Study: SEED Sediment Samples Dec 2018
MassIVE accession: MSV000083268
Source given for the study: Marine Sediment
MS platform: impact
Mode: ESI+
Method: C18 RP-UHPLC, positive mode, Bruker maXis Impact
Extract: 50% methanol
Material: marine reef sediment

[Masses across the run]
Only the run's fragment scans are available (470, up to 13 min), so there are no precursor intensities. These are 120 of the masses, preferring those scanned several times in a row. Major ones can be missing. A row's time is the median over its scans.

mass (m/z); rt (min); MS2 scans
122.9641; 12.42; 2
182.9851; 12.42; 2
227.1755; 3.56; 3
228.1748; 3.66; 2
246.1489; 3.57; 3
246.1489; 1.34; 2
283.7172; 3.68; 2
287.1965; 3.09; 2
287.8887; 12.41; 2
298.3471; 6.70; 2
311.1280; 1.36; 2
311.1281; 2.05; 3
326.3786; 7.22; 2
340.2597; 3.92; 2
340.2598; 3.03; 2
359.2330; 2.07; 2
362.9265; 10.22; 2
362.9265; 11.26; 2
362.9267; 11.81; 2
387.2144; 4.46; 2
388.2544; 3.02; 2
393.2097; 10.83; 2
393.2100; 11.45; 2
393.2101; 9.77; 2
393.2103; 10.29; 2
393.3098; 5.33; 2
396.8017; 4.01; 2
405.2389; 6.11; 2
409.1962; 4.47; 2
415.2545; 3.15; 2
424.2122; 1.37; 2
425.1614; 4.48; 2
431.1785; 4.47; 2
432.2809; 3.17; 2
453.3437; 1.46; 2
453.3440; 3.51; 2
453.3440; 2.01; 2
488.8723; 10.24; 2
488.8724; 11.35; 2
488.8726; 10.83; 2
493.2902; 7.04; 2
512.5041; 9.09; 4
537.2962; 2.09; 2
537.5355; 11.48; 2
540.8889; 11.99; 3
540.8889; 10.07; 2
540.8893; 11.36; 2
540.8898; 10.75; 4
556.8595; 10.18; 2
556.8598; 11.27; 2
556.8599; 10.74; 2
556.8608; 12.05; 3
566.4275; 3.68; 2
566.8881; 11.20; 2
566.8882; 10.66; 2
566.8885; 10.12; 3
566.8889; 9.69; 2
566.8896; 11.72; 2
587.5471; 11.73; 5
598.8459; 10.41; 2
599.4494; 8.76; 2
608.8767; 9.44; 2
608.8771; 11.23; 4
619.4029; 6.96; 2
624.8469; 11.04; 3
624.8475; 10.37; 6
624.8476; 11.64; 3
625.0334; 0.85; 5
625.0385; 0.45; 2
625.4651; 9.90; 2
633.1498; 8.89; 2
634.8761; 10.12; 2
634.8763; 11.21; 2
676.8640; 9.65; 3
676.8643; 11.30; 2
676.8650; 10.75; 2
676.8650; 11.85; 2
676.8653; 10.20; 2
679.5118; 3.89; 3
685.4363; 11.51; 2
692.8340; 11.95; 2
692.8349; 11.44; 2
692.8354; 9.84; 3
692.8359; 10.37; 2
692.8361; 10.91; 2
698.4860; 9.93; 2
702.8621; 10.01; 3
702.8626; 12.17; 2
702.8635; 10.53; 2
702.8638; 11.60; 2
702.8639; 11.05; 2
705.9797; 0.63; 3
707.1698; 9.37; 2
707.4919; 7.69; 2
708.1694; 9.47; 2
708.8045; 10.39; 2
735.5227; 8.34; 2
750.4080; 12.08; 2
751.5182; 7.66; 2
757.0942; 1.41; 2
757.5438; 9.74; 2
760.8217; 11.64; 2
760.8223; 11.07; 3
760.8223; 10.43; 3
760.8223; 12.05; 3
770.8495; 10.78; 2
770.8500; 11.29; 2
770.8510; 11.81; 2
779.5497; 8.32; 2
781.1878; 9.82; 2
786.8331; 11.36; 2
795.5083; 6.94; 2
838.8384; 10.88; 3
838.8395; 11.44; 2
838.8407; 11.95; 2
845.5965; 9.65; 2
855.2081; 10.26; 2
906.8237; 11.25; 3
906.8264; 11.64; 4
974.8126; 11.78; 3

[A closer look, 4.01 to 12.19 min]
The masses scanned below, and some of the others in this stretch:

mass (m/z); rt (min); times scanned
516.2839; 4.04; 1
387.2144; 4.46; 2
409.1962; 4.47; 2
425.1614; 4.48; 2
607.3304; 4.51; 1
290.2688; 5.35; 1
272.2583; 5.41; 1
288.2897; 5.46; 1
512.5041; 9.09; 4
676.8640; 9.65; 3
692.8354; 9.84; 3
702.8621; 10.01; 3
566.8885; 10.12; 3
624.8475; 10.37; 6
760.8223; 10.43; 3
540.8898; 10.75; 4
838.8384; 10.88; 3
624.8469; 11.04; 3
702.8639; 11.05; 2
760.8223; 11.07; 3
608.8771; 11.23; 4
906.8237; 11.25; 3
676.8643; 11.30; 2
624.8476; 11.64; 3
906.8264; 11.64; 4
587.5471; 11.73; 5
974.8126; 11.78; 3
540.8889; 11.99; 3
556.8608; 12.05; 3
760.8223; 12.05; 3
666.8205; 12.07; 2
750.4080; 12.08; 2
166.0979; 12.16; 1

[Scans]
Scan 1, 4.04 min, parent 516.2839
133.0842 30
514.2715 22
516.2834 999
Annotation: Best ion formula, uncertain: C22H46NO10S+. A better scan would help confirm this.

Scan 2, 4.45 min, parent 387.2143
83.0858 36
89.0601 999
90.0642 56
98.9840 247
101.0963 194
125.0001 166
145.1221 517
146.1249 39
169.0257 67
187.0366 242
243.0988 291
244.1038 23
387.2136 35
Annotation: Likely bis[2-(2-butoxyethoxy)ethyl] hydrogen phosphate, CCCCOCCOCCOP(=O)(O)OCCOCCOCCCC (C16H35O8P, [M+H]+).
Fragment ions: 89.0601 = C4H9O2+; 98.9840 = H4O4P+; 101.0963 = C6H13O+ (*CCOCCCC); 125.0001 = C2H6O4P+; 145.1221 = C8H17O2+ (*CCOCCOCCCC); 169.0257 = C4H10O5P+; 187.0366 = C4H12O6P+; 243.0988 = C8H20O6P+ (*OP(=O)(O)OCCOCCOCCCC); 387.2136 = C16H36O8P+ (precursor)
Chance of each structure for C16H35O8P [M+H]+: bis[2-(2-butoxyethoxy)ethyl] hydrogen phosphate, CCCCOCCOCCOP(=O)(O)OCCOCCOCCCC: 0.70; other: 0.30

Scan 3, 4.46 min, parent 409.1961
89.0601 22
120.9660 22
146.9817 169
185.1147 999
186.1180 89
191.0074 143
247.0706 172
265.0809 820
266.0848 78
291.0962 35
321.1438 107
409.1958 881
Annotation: Comes out with scan 2, and the two masses fit one molecule, C16H35O8P, as [M+H]+ there and [M+Na]+ here. Tentatively bis[2-(2-butoxyethoxy)ethyl] hydrogen phosphate, CCCCOCCOCCOP(=O)(O)OCCOCCOCCCC (C16H35O8P, [M+Na]+). Class: Organic phosphoric acids and derivatives.
Fragment ions: 146.9817 = C2H5NaO4P+; 185.1147 = C8H18NaO3+; 191.0074 = C4H9NaO5P+; 247.0706 = C8H17NaO5P+ (C8H18O3 lost); 265.0809 = C8H19NaO6P+ (C8H16O2 lost); 321.1438 = C12H27NaO6P+ (C4H8O2 lost); 409.1958 = C16H35NaO8P+ (precursor)
Chance of each structure for C16H35O8P [M+Na]+: bis[2-(2-butoxyethoxy)ethyl] hydrogen phosphate, CCCCOCCOCCOP(=O)(O)OCCOCCOCCCC: 0.69; other: 0.31

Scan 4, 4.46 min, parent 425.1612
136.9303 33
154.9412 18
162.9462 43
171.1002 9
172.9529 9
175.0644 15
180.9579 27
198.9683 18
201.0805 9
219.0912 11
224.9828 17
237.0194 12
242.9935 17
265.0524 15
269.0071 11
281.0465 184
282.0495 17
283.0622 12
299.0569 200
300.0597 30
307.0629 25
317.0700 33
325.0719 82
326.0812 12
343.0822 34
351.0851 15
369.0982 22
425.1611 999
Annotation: Likely metal adduct ion.

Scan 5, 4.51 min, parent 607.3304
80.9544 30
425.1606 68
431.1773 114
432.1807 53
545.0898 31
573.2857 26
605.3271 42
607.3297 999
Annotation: Best ion formula, uncertain: C27H52NaO13+. A better scan would help confirm this.

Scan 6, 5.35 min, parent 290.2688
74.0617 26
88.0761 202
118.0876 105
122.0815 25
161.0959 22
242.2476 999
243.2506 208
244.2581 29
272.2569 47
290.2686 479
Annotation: Best ion formula, uncertain: C16H36NO3+.
Fragment ions: 88.0761 = C4H10NO+; 242.2476 = C15H32NO+ (CH4O2 lost); 290.2686 = C16H36NO3+ (precursor)
Chance of each structure for C16H36NO3 [M]+: dodecyl-hydroxy-bis(2-hydroxyethyl)azanium, CCCCCCCCCCCC[N+](O)(CCO)CCO: 0.43; other: 0.57

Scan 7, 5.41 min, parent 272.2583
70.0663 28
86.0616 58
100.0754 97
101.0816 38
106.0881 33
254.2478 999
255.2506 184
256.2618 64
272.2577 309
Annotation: Best ion formula, uncertain: C16H34NO2+. A better scan would help confirm this.
Fragment ions: 100.0754 = C5H10NO+ (C11H24O lost); 254.2478 = C16H32NO+ (H2O lost); 272.2577 = C16H34NO2+ (precursor)

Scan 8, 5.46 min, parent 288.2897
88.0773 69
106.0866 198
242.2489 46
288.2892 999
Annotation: Ion formula C17H38NO2+; adduct and structure open.
Fragment ions: 106.0866 = C4H12NO2+ (C13H26 lost); 288.2892 = C17H38NO2+ (precursor)

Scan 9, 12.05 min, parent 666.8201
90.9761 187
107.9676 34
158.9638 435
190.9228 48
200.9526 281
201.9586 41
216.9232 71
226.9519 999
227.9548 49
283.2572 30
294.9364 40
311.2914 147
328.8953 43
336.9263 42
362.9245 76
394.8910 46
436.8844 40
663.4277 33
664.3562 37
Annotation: Likely inorganic or metal-containing ion.

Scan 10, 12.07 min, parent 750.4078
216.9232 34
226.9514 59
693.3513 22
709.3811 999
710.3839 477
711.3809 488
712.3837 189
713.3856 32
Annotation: Ranked ion formulas (unconfirmed): C39H60NO13+ 0.10. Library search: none.

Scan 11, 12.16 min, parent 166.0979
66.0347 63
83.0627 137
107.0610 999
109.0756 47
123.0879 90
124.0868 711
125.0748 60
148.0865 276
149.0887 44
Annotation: Ion C8H12N3O+, likely [M+H]+ of C8H11N3O; structure open. A better scan would help confirm this.
Fragment ions: 66.0347 = C4H4N+ (C4H8N2O lost); 107.0610 = C6H7N2+ (C2H5NO lost); 109.0756 = C6H9N2+ (C2H3NO lost); 124.0868 = C6H10N3+ (C2H2O lost); 148.0865 = C8H10N3+ (H2O lost)

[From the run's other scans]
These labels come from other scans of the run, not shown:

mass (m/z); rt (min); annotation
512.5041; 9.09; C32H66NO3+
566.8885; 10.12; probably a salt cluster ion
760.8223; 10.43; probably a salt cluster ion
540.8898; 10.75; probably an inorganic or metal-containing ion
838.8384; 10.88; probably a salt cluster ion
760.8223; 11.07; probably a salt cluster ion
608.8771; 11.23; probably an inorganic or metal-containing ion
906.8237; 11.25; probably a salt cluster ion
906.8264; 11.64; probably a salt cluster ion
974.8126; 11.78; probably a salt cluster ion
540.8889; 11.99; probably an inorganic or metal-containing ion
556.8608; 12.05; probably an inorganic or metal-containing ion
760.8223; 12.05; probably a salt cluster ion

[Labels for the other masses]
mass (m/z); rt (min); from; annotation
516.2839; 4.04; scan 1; tentatively C22H46NO10S+
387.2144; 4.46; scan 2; likely bis[2-(2-butoxyethoxy)ethyl] hydrogen phosphate, C16H35O8P [M+H]+, usually a lab contaminant
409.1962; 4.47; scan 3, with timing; probably [M+Na]+ of the molecule that gives 387.2144 (C16H35O8P), usually a lab contaminant
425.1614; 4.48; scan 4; probably a metal adduct ion
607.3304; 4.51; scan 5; tentatively C27H52NaO13+
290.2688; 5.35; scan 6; tentatively C16H36NO3+
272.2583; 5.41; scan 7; tentatively C16H34NO2+
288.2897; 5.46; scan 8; C17H38NO2+
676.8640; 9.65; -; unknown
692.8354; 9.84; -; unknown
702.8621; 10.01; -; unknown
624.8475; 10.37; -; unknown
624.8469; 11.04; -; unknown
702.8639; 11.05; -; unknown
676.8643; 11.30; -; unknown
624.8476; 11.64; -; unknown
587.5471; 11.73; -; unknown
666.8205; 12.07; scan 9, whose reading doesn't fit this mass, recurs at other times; unknown (perhaps background, or a peak's tail)
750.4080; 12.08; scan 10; unknown
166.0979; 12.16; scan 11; probably C8H11N3O [M+H]+

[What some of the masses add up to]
- At 4.46 min, 2 masses probably come from one molecule, likely bis[2-(2-butoxyethoxy)ethyl] hydrogen phosphate (C16H35O8P), usually a lab contaminant: 387.2144 [M+H]+ and 409.1962 [M+Na]+.